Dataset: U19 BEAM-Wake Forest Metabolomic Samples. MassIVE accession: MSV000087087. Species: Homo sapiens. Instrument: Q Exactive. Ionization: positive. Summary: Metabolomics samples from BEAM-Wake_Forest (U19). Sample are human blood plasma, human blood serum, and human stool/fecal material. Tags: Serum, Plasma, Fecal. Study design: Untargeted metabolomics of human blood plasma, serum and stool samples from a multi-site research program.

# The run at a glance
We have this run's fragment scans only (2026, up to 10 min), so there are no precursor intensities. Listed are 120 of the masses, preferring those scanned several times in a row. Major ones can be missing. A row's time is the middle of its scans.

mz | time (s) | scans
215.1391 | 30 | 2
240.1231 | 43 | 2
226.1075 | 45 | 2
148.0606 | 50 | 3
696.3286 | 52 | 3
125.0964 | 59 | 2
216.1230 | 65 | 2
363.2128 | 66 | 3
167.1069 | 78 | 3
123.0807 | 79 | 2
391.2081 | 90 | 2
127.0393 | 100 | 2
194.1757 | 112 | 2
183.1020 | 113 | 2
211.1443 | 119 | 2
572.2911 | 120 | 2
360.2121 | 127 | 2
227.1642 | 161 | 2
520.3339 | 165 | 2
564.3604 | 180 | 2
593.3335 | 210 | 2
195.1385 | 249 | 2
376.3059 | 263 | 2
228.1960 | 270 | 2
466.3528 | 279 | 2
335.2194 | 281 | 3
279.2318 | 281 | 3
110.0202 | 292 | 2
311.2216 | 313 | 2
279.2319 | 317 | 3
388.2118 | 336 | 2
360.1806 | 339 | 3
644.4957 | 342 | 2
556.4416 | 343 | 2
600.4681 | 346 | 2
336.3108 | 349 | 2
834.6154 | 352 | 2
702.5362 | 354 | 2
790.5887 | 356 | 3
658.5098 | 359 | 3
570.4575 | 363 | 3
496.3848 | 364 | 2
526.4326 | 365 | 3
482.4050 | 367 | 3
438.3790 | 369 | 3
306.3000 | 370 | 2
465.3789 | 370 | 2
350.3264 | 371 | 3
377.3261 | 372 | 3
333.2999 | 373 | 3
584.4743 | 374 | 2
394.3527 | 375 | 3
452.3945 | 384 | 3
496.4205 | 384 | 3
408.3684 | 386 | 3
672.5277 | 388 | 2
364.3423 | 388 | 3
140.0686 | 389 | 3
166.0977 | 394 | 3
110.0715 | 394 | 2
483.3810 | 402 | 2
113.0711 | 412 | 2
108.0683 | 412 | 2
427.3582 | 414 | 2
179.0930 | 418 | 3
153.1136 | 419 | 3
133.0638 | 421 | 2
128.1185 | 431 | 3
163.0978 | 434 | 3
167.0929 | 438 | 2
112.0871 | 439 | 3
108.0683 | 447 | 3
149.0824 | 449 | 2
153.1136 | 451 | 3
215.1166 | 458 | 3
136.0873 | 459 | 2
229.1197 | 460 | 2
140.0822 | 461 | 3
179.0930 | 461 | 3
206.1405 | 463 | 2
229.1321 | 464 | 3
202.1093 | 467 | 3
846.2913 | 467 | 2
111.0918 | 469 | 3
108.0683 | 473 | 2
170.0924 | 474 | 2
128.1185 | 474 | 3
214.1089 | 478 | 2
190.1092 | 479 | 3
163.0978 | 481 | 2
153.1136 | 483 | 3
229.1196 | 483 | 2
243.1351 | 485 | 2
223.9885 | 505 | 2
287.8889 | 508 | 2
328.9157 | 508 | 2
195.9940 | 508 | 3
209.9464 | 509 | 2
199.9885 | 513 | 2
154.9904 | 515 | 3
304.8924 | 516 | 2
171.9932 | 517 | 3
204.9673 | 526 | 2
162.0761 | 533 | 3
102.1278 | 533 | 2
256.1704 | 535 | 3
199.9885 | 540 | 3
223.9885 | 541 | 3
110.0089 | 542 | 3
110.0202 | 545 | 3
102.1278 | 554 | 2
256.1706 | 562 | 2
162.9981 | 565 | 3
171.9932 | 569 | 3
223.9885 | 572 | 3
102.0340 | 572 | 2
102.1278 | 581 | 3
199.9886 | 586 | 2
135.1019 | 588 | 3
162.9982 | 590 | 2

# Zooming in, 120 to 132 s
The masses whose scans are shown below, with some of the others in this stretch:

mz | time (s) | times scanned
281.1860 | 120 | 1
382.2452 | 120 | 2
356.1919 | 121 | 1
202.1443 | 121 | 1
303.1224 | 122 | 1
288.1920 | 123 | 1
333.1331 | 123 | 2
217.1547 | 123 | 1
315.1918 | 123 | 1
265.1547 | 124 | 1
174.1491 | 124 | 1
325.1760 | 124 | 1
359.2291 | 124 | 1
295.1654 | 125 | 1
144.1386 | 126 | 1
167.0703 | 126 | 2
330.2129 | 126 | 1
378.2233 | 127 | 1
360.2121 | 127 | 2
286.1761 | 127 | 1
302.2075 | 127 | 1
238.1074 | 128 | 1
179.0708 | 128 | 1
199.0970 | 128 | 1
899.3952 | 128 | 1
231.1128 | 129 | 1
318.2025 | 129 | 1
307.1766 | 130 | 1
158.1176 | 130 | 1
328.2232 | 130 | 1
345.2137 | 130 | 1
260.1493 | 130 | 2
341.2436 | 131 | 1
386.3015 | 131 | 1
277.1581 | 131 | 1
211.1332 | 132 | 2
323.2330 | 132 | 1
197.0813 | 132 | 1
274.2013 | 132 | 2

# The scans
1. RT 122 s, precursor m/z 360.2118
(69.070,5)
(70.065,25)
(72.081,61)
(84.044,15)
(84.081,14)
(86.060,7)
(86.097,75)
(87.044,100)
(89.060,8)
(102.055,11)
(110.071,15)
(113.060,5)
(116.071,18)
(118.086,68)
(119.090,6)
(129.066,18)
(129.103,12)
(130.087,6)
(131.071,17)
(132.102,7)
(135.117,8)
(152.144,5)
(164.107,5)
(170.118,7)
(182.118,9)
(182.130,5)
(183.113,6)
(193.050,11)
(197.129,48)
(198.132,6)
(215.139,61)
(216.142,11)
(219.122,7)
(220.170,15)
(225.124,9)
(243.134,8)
[M+H]+ of C16H29N3O6; a weak lead is Glu-Ile-Val, CCC(C)C(NC(=O)C(N)CCC(=O)O)C(=O)NC(C(=O)O)C(C)C or something close to it. Class: Polypeptides.
Assigned peaks:
  m/z 69.070 C5H9+
  m/z 70.065 C4H8N+
  m/z 72.081 C4H10N+
  m/z 84.044 C4H6NO+
  m/z 84.081 C5H10N+
  m/z 86.060 C4H8NO+
  m/z 86.097 C5H12N+
  m/z 87.044 C4H7O2+
  m/z 89.060 C4H9O2+
  m/z 102.055 C4H8NO2+
  m/z 110.071 C5H8N3+
  m/z 113.060 C6H9O2+
  m/z 116.071 C5H10NO2+
  m/z 118.086 C5H12NO2+
  m/z 129.066 C5H9N2O2+
  m/z 129.103 C6H13N2O+
  m/z 130.087 C6H12NO2+
  m/z 131.071 C6H11O3+
  m/z 132.102 C6H14NO2+
  m/z 135.117 C10H15+
  m/z 152.144 C10H18N+
  m/z 164.107 C10H14NO+ (loss of C6H16N2O5)
  m/z 170.118 C9H16NO2+ (loss of C7H14N2O4)
  m/z 182.118 C10H16NO2+ (loss of C6H14N2O4)
  m/z 182.130 C9H16N3O+ (loss of C7H14O5)
  m/z 183.113 C9H15N2O2+ (loss of C7H15NO4)
  m/z 193.050 C10H9O4+
  m/z 197.129 C10H17N2O2+ (loss of C6H13NO4)
  m/z 215.139 C10H19N2O3+ (loss of C6H11NO3)
  m/z 219.122 C10H19O5+ (loss of C6H11N3O)
  m/z 220.170 C14H22NO+ (loss of C2H8N2O5)
  m/z 225.124 C11H17N2O3+ (loss of C5H13NO3)
  m/z 243.134 C11H19N2O4+ (loss of C5H11NO2)
Structure candidates for C16H29N3O6 [M+H]+, most likely first:
  Glu-Ile-Val, CCC(C)C(NC(=O)C(N)CCC(=O)O)C(=O)NC(C(=O)O)C(C)C, p=0.34
  Glu-Leu-Val, CC(C)CC(NC(=O)C(N)CCC(=O)O)C(=O)NC(C(=O)O)C(C)C, p=0.09
  other, p=0.57

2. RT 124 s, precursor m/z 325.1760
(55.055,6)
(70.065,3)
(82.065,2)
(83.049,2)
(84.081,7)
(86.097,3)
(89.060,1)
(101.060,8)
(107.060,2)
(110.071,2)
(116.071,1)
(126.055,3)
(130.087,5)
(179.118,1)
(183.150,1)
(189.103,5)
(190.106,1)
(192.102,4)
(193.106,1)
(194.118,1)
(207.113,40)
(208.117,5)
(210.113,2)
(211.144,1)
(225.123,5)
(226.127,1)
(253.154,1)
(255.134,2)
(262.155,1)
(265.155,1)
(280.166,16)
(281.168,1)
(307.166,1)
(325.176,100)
Ion formula probably C16H25N2O5+. Another ion of the same compound would help confirm this.
Assigned peaks:
  m/z 55.055 C4H7+
  m/z 70.065 C4H8N+
  m/z 83.049 C5H7O+
  m/z 84.081 C5H10N+
  m/z 86.097 C5H12N+
  m/z 101.060 C5H9O2+
  m/z 107.060 C6H7N2+
  m/z 126.055 C6H8NO2+ (loss of C10H17NO3)
  m/z 130.087 C6H12NO2+ (loss of C10H13NO3)
  m/z 189.103 C11H13N2O+ (loss of C5H12O4)
  m/z 192.102 C11H14NO2+ (loss of C5H11NO3)
  m/z 207.113 C11H15N2O2+ (loss of C5H10O3)
  m/z 210.113 C11H16NO3+ (loss of C5H9NO2)
  m/z 225.123 C11H17N2O3+ (loss of C5H8O2)
  m/z 255.134 C12H19N2O4+ (loss of C4H6O)
  m/z 325.176 C16H25N2O5+ (precursor)

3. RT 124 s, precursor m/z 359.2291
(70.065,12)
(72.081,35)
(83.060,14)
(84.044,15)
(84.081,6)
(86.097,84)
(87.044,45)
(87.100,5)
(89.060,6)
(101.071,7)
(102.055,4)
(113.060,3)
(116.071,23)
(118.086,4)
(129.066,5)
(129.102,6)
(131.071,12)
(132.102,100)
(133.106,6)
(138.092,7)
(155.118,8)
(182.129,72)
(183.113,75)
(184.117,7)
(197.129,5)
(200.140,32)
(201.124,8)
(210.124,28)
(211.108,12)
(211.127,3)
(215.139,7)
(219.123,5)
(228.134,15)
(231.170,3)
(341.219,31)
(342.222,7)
[M+H]+ of C16H30N4O5; a weak lead is Gln-Val-Leu, CC(C)CC(NC(=O)C(NC(=O)C(N)CCC(N)=O)C(C)C)C(=O)O or something close to it.
Assigned peaks:
  m/z 70.065 C4H8N+
  m/z 72.081 C4H10N+
  m/z 83.060 C4H7N2+
  m/z 84.044 C4H6NO+
  m/z 84.081 C5H10N+
  m/z 86.097 C5H12N+
  m/z 87.044 C4H7O2+
  m/z 89.060 C4H9O2+
  m/z 101.071 C4H9N2O+
  m/z 102.055 C4H8NO2+
  m/z 116.071 C5H10NO2+
  m/z 129.066 C5H9N2O2+
  m/z 129.102 C6H13N2O+
  m/z 131.071 C6H11O3+
  m/z 132.102 C6H14NO2+
  m/z 138.092 C8H12NO+
  m/z 155.118 C8H15N2O+
  m/z 182.129 C9H16N3O+ (loss of C7H15NO4)
  m/z 183.113 C9H15N2O2+ (loss of C7H16N2O3)
  m/z 197.129 C10H17N2O2+ (loss of C6H14N2O3)
  m/z 200.140 C9H18N3O2+ (loss of C7H13NO3)
  m/z 201.124 C9H17N2O3+ (loss of C7H14N2O2)
  m/z 210.124 C10H16N3O2+ (loss of C6H15NO3)
  m/z 211.108 C10H15N2O3+ (loss of C6H16N2O2)
  m/z 215.139 C10H19N2O3+ (loss of C6H12N2O2)
  m/z 219.123 C10H19O5+ (loss of C6H12N4)
  m/z 228.134 C10H18N3O3+ (loss of C6H13NO2)
  m/z 341.219 C16H29N4O4+ (loss of H2O)
Structure candidates for C16H30N4O5 [M+H]+, most likely first:
  Gln-Val-Leu, CC(C)CC(NC(=O)C(NC(=O)C(N)CCC(N)=O)C(C)C)C(=O)O, p=0.33
  Gln-Val-Ile, CCC(C)C(NC(=O)C(NC(=O)C(N)CCC(N)=O)C(C)C)C(=O)O, p=0.12
  other, p=0.55

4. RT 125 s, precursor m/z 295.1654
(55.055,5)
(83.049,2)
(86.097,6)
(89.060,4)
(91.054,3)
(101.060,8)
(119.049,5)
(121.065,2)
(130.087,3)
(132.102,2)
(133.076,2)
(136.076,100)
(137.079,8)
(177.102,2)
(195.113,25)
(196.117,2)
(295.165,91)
Ion formula C15H23N2O4+; adduct and structure open. Class: Carboxylic acids and derivatives.
Assigned peaks:
  m/z 55.055 C4H7+
  m/z 86.097 C5H12N+
  m/z 101.060 C5H9O2+ (loss of C10H14N2O2)
  m/z 119.049 C8H7O+ (loss of C7H16N2O3)
  m/z 136.076 C8H10NO+ (loss of C7H13NO3)
  m/z 195.113 C10H15N2O2+ (loss of C5H8O2)
  m/z 295.165 C15H23N2O4+ (precursor)

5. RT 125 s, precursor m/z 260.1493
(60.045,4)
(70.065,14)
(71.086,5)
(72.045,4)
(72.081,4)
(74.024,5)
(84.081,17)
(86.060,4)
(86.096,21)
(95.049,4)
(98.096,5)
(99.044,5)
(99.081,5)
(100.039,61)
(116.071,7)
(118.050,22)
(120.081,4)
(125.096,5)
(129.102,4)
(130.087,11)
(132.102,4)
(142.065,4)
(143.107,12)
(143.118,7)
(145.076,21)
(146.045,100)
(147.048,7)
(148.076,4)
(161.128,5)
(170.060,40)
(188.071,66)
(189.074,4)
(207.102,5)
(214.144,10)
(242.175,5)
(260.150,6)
Ion C12H22NO5+, likely [M+H]+ of C12H21NO5; structure open. Class: Carboxylic acids and derivatives.
Assigned peaks:
  m/z 60.045 C2H6NO+
  m/z 70.065 C4H8N+ (loss of C8H14O5)
  m/z 71.086 C5H11+ (loss of C7H11NO5)
  m/z 72.045 C3H6NO+ (loss of C9H16O4)
  m/z 72.081 C4H10N+ (loss of C8H12O5)
  m/z 74.024 C2H4NO2+ (loss of C10H18O3)
  m/z 84.081 C5H10N+ (loss of C7H12O5)
  m/z 86.060 C4H8NO+ (loss of C8H14O4)
  m/z 86.096 C5H12N+ (loss of C7H10O5)
  m/z 95.049 C6H7O+ (loss of C6H15NO4)
  m/z 98.096 C6H12N+ (loss of C6H10O5)
  m/z 99.044 C5H7O2+ (loss of C7H15NO3)
  m/z 99.081 C6H11O+ (loss of C6H11NO4)
  m/z 100.039 C4H6NO2+ (loss of C8H16O3)
  m/z 116.071 C5H10NO2+ (loss of C7H12O3)
  m/z 118.050 C4H8NO3+ (loss of C8H14O2)
  m/z 125.096 C8H13O+ (loss of C4H9NO4)
  m/z 130.087 C6H12NO2+ (loss of C6H10O3)
  m/z 143.107 C8H15O2+ (loss of C4H7NO3)
  m/z 146.045 C5H8NO4+ (loss of C7H14O)
  m/z 207.102 C12H15O3+ (loss of 2 H2O + NH3)
  m/z 214.144 C11H20NO3+ (loss of CH2O2)
  m/z 260.150 C12H22NO5+ (precursor)

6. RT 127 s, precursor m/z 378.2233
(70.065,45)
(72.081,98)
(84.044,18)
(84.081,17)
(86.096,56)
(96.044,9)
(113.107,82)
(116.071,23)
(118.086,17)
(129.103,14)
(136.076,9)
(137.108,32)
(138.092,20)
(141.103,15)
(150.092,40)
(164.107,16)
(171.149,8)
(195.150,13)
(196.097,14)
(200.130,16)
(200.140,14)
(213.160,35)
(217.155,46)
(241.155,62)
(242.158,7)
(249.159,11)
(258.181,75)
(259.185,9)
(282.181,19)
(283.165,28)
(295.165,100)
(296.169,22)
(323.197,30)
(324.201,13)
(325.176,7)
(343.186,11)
Ion formula probably C16H32N3O7+. Another ion of the same compound would help confirm this.
Assigned peaks:
  m/z 70.065 C4H8N+
  m/z 72.081 C4H10N+
  m/z 84.044 C4H6NO+
  m/z 84.081 C5H10N+
  m/z 86.096 C5H12N+
  m/z 96.044 C5H6NO+
  m/z 113.107 C6H13N2+
  m/z 116.071 C5H10NO2+
  m/z 118.086 C5H12NO2+
  m/z 129.103 C6H13N2O+
  m/z 136.076 C8H10NO+
  m/z 137.108 C8H13N2+
  m/z 138.092 C8H12NO+
  m/z 141.103 C7H13N2O+
  m/z 150.092 C9H12NO+
  m/z 164.107 C10H14NO+
  m/z 171.149 C9H19N2O+
  m/z 195.150 C11H19N2O+ (loss of C5H13NO6)
  m/z 196.097 C10H14NO3+
  m/z 200.140 C9H18N3O2+ (loss of C7H14O5)
  m/z 213.160 C11H21N2O2+ (loss of C5H11NO5)
  m/z 217.155 C10H21N2O3+ (loss of C6H11NO4)
  m/z 241.155 C12H21N2O3+ (loss of C4H11NO4)
  m/z 249.159 C14H21N2O2+
  m/z 258.181 C12H24N3O3+ (loss of C4H8O4)
  m/z 282.181 C14H24N3O3+
  m/z 283.165 C14H23N2O4+
  m/z 295.165 C15H23N2O4+
  m/z 325.176 C16H25N2O5+ (loss of 2 H2O + NH3)
  m/z 343.186 C16H27N2O6+ (loss of H2O + NH3)

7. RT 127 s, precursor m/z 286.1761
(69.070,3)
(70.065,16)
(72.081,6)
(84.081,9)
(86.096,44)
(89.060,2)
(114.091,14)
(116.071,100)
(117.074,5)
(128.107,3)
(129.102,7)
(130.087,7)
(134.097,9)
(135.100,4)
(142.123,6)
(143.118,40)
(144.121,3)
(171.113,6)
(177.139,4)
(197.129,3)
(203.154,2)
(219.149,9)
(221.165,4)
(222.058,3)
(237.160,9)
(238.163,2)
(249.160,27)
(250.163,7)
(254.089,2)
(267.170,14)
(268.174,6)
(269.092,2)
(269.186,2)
Ion C13H24N3O4+, likely [M+H]+ of C13H23N3O4; structure open. Class: Carboxylic acids and derivatives.
Assigned peaks:
  m/z 70.065 C4H8N+
  m/z 72.081 C4H10N+
  m/z 84.081 C5H10N+
  m/z 86.096 C5H12N+
  m/z 114.091 C6H12NO+ (loss of C7H12N2O3)
  m/z 116.071 C5H10NO2+ (loss of C8H14N2O2)
  m/z 129.102 C6H13N2O+ (loss of C7H11NO3)
  m/z 130.087 C6H12NO2+ (loss of C7H12N2O2)
  m/z 134.097 C9H12N+ (loss of C4H12N2O4)
  m/z 142.123 C8H16NO+ (loss of C5H8N2O3)
  m/z 143.118 C7H15N2O+ (loss of C6H9NO3)
  m/z 171.113 C8H15N2O2+ (loss of C5H9NO2)
Structure candidates for C13H23N3O4 [M+H]+, most likely first:
  Gly-Ile-Pro, CCC(C)C(NC(=O)CN)C(=O)N1CCCC1C(=O)O, p=0.24
  other, p=0.76

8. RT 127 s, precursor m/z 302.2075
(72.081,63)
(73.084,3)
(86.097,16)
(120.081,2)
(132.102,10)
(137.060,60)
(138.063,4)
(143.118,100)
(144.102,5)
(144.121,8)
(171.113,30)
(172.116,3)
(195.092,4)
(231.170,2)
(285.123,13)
Ion C14H28N3O4+, likely [M+H]+ of C14H27N3O4; structure open.
Assigned peaks:
  m/z 72.081 C4H10N+
  m/z 86.097 C5H12N+
  m/z 132.102 C6H14NO2+ (loss of C8H14N2O2)
  m/z 137.060 C8H9O2+
  m/z 143.118 C7H15N2O+ (loss of C7H13NO3)
  m/z 144.102 C7H14NO2+ (loss of C7H14N2O2)
  m/z 171.113 C8H15N2O2+ (loss of C6H13NO2)
Structure candidates for C14H27N3O4 [M+H]+, most likely first:
  Ala-Val-Leu, CC(C)CC(NC(=O)C(NC(=O)C(C)N)C(C)C)C(=O)O, p=0.19
  Ala-Val-Ile, CCC(C)C(NC(=O)C(NC(=O)C(C)N)C(C)C)C(=O)O, p=0.09
  other, p=0.72

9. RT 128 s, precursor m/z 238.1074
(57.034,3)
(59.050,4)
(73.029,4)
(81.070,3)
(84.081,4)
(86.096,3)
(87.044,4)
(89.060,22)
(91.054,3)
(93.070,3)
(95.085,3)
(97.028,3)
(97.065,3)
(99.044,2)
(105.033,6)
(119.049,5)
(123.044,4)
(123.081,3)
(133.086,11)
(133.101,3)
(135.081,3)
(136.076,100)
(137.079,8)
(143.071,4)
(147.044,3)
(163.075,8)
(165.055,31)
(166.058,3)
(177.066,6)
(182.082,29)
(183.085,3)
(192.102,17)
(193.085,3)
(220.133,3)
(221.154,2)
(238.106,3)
C12H15NO4, [M+H]+: CCC(=O)NC(Cc1ccc(O)cc1)C(=O)O or an isomer (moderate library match).
Assigned peaks:
  m/z 57.034 C3H5O+ (loss of C9H11NO3)
  m/z 86.096 C5H12N+ (loss of C7H4O4)
  m/z 87.044 C4H7O2+ (loss of C8H9NO2)
  m/z 89.060 C4H9O2+ (loss of C8H7NO2)
  m/z 91.054 C7H7+ (loss of C5H9NO4)
  m/z 119.049 C8H7O+ (loss of C4H9NO3)
  m/z 123.044 C7H7O2+ (loss of C5H9NO2)
  m/z 133.086 C6H13O3+ (loss of C6H3NO)
  m/z 136.076 C8H10NO+ (loss of C4H6O3)
  m/z 147.044 C9H7O2+ (loss of C3H9NO2)
  m/z 165.055 C9H9O3+ (loss of C3H7NO)
  m/z 182.082 C9H12NO3+ (loss of C3H4O)
  m/z 192.102 C11H14NO2+ (loss of CH2O2)
  m/z 238.106 C12H16NO4+ (precursor)

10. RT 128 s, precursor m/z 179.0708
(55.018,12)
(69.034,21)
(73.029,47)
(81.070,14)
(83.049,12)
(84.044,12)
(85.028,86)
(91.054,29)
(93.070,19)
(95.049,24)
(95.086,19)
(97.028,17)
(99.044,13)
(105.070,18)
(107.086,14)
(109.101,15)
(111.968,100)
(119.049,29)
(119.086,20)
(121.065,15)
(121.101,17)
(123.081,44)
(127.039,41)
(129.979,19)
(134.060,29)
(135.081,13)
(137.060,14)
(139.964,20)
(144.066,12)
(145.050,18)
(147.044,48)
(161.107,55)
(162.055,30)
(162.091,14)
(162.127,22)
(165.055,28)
Mass differences fit CH4O to 147.044, C2H4O2 to 119.049, C2H2O3 to 105.070, C3H2O3 to 93.070. Low-mass fragments fit 137.060 C8H9O2+, 135.081 C9H11O+, 127.039 C6H7O3+, 123.081 C8H11O+, 121.065 C8H9O+, 119.086 C9H11+, 107.086 C8H11+, 105.070 C8H9+, 99.044 C5H7O2+, 97.028 C5H5O2+, 95.049 C6H7O+, 93.070 C7H9+, 91.054 C7H7+, 85.028 C4H5O2+, 84.044 C4H6NO+, 83.049 C5H7O+, 81.070 C6H9+, 73.029 C3H5O2+, 69.034 C4H5O+, 55.018 C3H3O+. Often a marker: 91.054 (benzyl or tropylium); isomers are possible.

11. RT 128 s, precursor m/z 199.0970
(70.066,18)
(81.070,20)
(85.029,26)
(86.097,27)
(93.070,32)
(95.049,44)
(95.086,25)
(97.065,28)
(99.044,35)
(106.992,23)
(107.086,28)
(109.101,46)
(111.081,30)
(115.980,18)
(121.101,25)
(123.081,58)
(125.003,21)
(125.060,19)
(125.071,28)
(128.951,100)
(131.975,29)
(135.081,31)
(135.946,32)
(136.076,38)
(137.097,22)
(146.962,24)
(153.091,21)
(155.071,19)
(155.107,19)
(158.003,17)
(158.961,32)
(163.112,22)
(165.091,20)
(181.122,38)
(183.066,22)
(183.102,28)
Mass differences fit CO2 to 155.107, CH2O2 to 153.091, CH2O2 + H2O to 135.081. Low-mass fragments fit 165.091 C10H13O2+, 155.107 C9H15O2+, 155.071 C8H11O3+, 137.097 C9H13O+, 136.076 C8H10NO+, 135.081 C9H11O+, 125.071 C6H9N2O+, 125.060 C7H9O2+, 123.081 C8H11O+, 121.101 C9H13+, 111.081 C7H11O+, 109.101 C8H13+, 107.086 C8H11+, 99.044 C5H7O2+, 97.065 C6H9O+, 95.086 C7H11+, 95.049 C6H7O+, 93.070 C7H9+, 85.029 C4H5O2+, 81.070 C6H9+, 70.066 C4H8N+. Often a marker: 136.076 (tyrosine immonium), 70.066 (proline immonium); isomers are possible.

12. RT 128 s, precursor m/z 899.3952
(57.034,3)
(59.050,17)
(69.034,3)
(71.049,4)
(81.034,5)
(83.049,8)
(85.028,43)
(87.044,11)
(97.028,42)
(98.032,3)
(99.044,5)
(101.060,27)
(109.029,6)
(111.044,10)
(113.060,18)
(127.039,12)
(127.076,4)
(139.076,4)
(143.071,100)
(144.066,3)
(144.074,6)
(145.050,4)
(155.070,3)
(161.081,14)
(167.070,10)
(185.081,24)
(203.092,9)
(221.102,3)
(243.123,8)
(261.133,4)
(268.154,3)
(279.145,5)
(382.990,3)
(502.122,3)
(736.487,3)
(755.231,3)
Low-mass fragments fit 167.070 C9H11O3+, 161.081 C7H13O4+, 143.071 C7H11O3+, 127.039 C6H7O3+, 113.060 C6H9O2+, 111.044 C6H7O2+, 109.029 C6H5O2+, 101.060 C5H9O2+, 99.044 C5H7O2+, 97.028 C5H5O2+, 87.044 C4H7O2+, 85.028 C4H5O2+, 83.049 C5H7O+, 81.034 C5H5O+, 59.050 C3H7O+.

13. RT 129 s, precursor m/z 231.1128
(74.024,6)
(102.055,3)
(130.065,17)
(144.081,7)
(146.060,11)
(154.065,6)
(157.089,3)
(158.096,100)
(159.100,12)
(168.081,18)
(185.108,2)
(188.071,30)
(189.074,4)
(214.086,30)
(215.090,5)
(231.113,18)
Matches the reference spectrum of Tetrahydroharman-3-carboxylic acid. Formula C13H14N2O2, ion [M+H]+, structure CC1NC(C(=O)O)Cc2c1[nH]c1ccccc21. Compound class: Harmala alkaloids.
Assigned peaks:
  m/z 74.024 C2H4NO2+ (loss of C11H11N)
  m/z 102.055 C4H8NO2+ (loss of C9H7N)
  m/z 130.065 C9H8N+ indolylmethyl (quinolinium)
  m/z 144.081 C10H10N+ (loss of C3H5NO2)
  m/z 146.060 C9H8NO+ (loss of C4H7NO)
  m/z 154.065 C11H8N+ (loss of C2H7NO2)
  m/z 158.096 C11H12N+ (loss of C2H3NO2)
  m/z 168.081 C12H10N+ (loss of CH5NO2)
  m/z 185.108 C12H13N2+ (loss of CH2O2)
  m/z 188.071 C11H10NO2+ (loss of C2H5N)
  m/z 214.086 C13H12NO2+ (loss of NH3)
  m/z 231.113 C13H15N2O2+ (precursor)

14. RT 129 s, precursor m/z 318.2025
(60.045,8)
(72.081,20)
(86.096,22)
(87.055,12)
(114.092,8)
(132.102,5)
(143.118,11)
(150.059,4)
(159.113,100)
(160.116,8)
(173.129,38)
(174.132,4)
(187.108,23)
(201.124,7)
Ion C14H28N3O5+, likely [M+H]+ of C14H27N3O5; structure open. Class: Carboxylic acids and derivatives.
Assigned peaks:
  m/z 60.045 C2H6NO+
  m/z 72.081 C4H10N+
  m/z 86.096 C5H12N+
  m/z 87.055 C3H7N2O+
  m/z 114.092 C6H12NO+
  m/z 132.102 C6H14NO2+ (loss of C8H14N2O3)
  m/z 143.118 C7H15N2O+ (loss of C7H13NO4)
  m/z 159.113 C7H15N2O2+ (loss of C7H13NO3)
  m/z 173.129 C8H17N2O2+ (loss of C6H11NO3)
  m/z 187.108 C8H15N2O3+ (loss of C6H13NO2)
  m/z 201.124 C9H17N2O3+ (loss of C5H11NO2)
Structure candidates for C14H27N3O5 [M+H]+, most likely first:
  Ser-Val-Ile, CCC(C)C(NC(=O)C(NC(=O)C(N)CO)C(C)C)C(=O)O, p=0.20
  Ser-Val-Leu, CC(C)CC(NC(=O)C(NC(=O)C(N)CO)C(C)C)C(=O)O, p=0.15
  Ser-Leu-Val, CC(C)CC(NC(=O)C(N)CO)C(=O)NC(C(=O)O)C(C)C, p=0.07
  other, p=0.58

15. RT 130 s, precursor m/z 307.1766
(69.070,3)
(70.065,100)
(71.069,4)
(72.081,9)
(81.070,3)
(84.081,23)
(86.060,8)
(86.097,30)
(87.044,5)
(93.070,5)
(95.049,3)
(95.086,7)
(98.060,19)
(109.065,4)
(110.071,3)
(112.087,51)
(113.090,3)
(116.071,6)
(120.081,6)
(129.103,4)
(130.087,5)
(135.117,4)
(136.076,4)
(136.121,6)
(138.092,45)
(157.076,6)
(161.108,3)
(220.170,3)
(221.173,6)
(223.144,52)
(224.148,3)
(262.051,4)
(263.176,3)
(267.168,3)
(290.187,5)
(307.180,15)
Ion formula probably C15H23N4O3+.
Assigned peaks:
  m/z 70.065 C4H8N+
  m/z 72.081 C4H10N+
  m/z 84.081 C5H10N+
  m/z 86.060 C4H8NO+
  m/z 86.097 C5H12N+
  m/z 87.044 C4H7O2+
  m/z 93.070 C7H9+
  m/z 95.086 C7H11+
  m/z 98.060 C5H8NO+
  m/z 109.065 C7H9O+ (loss of C8H14N4O2)
  m/z 112.087 C5H10N3+ (loss of C10H13NO3)
  m/z 116.071 C5H10NO2+ (loss of C10H13N3O)
  m/z 120.081 C8H10N+ (loss of C7H13N3O3)
  m/z 130.087 C6H12NO2+ (loss of C9H11N3O)
  m/z 138.092 C8H12NO+ (loss of C7H11N3O2)
  m/z 157.076 C10H9N2+ (loss of C5H14N2O3)
  m/z 223.144 C12H19N2O2+ (loss of C3H4N2O)
  m/z 307.180 C15H23N4O3+ (precursor)

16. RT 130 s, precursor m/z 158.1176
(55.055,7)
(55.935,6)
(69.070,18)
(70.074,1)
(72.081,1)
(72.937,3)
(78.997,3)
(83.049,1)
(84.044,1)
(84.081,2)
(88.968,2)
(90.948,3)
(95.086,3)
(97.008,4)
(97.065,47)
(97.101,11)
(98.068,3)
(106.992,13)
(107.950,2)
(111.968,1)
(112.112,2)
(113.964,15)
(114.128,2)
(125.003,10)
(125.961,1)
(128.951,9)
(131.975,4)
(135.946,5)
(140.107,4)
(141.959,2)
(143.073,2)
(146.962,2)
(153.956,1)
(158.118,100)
Ion formula C8H16NO2+; adduct and structure open.
Assigned peaks:
  m/z 55.055 C4H7+ (loss of C4H9NO2)
  m/z 69.070 C5H9+ (loss of C3H7NO2)
  m/z 95.086 C7H11+ (loss of CH5NO2)
  m/z 97.065 C6H9O+ (loss of C2H7NO)
  m/z 97.101 C7H13+ (loss of CH3NO2)
  m/z 112.112 C7H14N+ (loss of CH2O2)
  m/z 114.128 C7H16N+ (loss of CO2)
  m/z 140.107 C8H14NO+ (loss of H2O)
  m/z 158.118 C8H16NO2+ (precursor)

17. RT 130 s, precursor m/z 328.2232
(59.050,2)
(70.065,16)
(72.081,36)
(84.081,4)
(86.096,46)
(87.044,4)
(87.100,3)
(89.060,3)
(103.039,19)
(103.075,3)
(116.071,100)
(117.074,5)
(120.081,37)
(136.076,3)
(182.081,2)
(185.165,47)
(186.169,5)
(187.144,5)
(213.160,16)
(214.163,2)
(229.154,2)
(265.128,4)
Ion C16H30N3O4+, likely [M+H]+ of C16H29N3O4; structure open. Class: Carboxylic acids and derivatives.
Assigned peaks:
  m/z 70.065 C4H8N+
  m/z 72.081 C4H10N+
  m/z 86.096 C5H12N+
  m/z 103.039 C4H7O3+
  m/z 116.071 C5H10NO2+
  m/z 120.081 C8H10N+
  m/z 185.165 C10H21N2O+ (loss of C6H9NO3)
  m/z 187.144 C9H19N2O2+ (loss of C7H11NO2)
  m/z 213.160 C11H21N2O2+ (loss of C5H9NO2)
Structure candidates for C16H29N3O4 [M+H]+, most likely first:
  Ile-Val-Pro, CCC(C)C(N)C(=O)NC(C(=O)N1CCCC1C(=O)O)C(C)C, p=0.10
  Val-Ile-Pro, CCC(C)C(NC(=O)C(N)C(C)C)C(=O)N1CCCC1C(=O)O, p=0.08
  Leu-Val-Pro, CC(C)CC(N)C(=O)NC(C(=O)N1CCCC1C(=O)O)C(C)C, p=0.06
  Val-Leu-Pro, CC(C)CC(NC(=O)C(N)C(C)C)C(=O)N1CCCC1C(=O)O, p=0.04
  other, p=0.72

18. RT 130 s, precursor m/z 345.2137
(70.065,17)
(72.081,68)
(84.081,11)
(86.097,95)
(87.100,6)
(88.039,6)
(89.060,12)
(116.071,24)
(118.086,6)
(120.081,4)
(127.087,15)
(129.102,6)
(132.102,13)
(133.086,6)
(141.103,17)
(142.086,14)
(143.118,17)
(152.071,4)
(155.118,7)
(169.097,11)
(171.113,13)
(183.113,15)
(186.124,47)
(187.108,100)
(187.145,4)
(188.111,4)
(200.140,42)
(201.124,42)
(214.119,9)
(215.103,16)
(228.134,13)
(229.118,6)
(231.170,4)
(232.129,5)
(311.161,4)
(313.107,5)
Ion C15H29N4O5+, likely [M+H]+ of C15H28N4O5; structure open.
Assigned peaks:
  m/z 70.065 C4H8N+
  m/z 72.081 C4H10N+
  m/z 84.081 C5H10N+
  m/z 86.097 C5H12N+
  m/z 88.039 C3H6NO2+
  m/z 89.060 C4H9O2+
  m/z 116.071 C5H10NO2+
  m/z 118.086 C5H12NO2+
  m/z 120.081 C8H10N+
  m/z 127.087 C6H11N2O+
  m/z 129.102 C6H13N2O+
  m/z 132.102 C6H14NO2+
  m/z 133.086 C6H13O3+
  m/z 141.103 C7H13N2O+
  m/z 142.086 C7H12NO2+
  m/z 143.118 C7H15N2O+
  m/z 152.071 C8H10NO2+ (loss of C7H19N3O3)
  m/z 155.118 C8H15N2O+ (loss of C7H14N2O4)
  m/z 169.097 C8H13N2O2+ (loss of C7H16N2O3)
  m/z 171.113 C8H15N2O2+ (loss of C7H14N2O3)
  m/z 183.113 C9H15N2O2+ (loss of C6H14N2O3)
  m/z 186.124 C8H16N3O2+ (loss of C7H13NO3)
  m/z 187.108 C8H15N2O3+ (loss of C7H14N2O2)
  m/z 200.140 C9H18N3O2+ (loss of C6H11NO3)
  m/z 201.124 C9H17N2O3+ (loss of C6H12N2O2)
  m/z 214.119 C9H16N3O3+ (loss of C6H13NO2)
  m/z 215.103 C9H15N2O4+ (loss of C6H14N2O)
  m/z 228.134 C10H18N3O3+ (loss of C5H11NO2)
  m/z 229.118 C10H17N2O4+ (loss of C5H12N2O)
  m/z 231.170 C11H23N2O3+ (loss of C4H6N2O2)
  m/z 232.129 C9H18N3O4+ (loss of C6H11NO)
Structure candidates for C15H28N4O5 [M+H]+, most likely first:
  Val-Asn-Ile, CCC(C)C(NC(=O)C(CC(N)=O)NC(=O)C(N)C(C)C)C(=O)O, p=0.19
  Val-Asn-Leu, CC(C)CC(NC(=O)C(CC(N)=O)NC(=O)C(N)C(C)C)C(=O)O, p=0.05
  other, p=0.76

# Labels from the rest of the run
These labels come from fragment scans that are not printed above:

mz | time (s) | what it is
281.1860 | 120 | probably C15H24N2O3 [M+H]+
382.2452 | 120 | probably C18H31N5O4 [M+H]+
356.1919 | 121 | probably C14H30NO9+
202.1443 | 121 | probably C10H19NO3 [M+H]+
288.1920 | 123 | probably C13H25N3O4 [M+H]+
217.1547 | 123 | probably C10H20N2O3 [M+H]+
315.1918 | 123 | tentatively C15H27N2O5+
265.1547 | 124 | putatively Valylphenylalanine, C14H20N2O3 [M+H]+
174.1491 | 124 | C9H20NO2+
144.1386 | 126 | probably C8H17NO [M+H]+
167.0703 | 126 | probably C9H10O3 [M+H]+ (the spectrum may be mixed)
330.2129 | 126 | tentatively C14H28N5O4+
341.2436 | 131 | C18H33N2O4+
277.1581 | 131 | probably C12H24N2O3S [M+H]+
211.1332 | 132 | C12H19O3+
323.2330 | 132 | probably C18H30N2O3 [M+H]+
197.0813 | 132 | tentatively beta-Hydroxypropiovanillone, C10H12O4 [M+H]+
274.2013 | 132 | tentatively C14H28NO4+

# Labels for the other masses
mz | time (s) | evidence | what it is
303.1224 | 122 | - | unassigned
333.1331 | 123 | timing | probably [2M+H]+ of the molecule that gives 167.0703 (C9H10O3)
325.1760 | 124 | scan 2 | tentatively C16H25N2O5+
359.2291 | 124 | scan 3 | tentatively Gln-Val-Leu or an isomer, C16H30N4O5 [M+H]+
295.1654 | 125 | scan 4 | C15H23N2O4+
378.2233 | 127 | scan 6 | tentatively C16H32N3O7+
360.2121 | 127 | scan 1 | tentatively Glu-Ile-Val or an isomer, C16H29N3O6 [M+H]+
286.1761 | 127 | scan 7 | probably C13H23N3O4 [M+H]+
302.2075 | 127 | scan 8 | probably C14H27N3O4 [M+H]+
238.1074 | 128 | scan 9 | tentatively CCC(=O)NC(Cc1ccc(O)cc1)C(=O)O or an isomer, C12H15NO4 [M+H]+
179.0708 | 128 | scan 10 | unassigned
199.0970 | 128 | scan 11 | unassigned
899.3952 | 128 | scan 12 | unassigned
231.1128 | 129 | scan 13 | putatively Tetrahydroharman-3-carboxylic acid, C13H14N2O2 [M+H]+
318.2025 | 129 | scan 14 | probably C14H27N3O5 [M+H]+
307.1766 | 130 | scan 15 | tentatively C15H23N4O3+
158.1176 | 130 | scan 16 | C8H16NO2+
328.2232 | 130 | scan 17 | probably C16H29N3O4 [M+H]+
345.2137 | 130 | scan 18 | probably C15H28N4O5 [M+H]+
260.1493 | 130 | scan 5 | probably C12H21NO5 [M+H]+
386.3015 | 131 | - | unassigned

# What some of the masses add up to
- At 126 s, 2 masses probably come from one molecule, C9H10O3: 167.0703 [M+H]+ and 333.1331 [2M+H]+.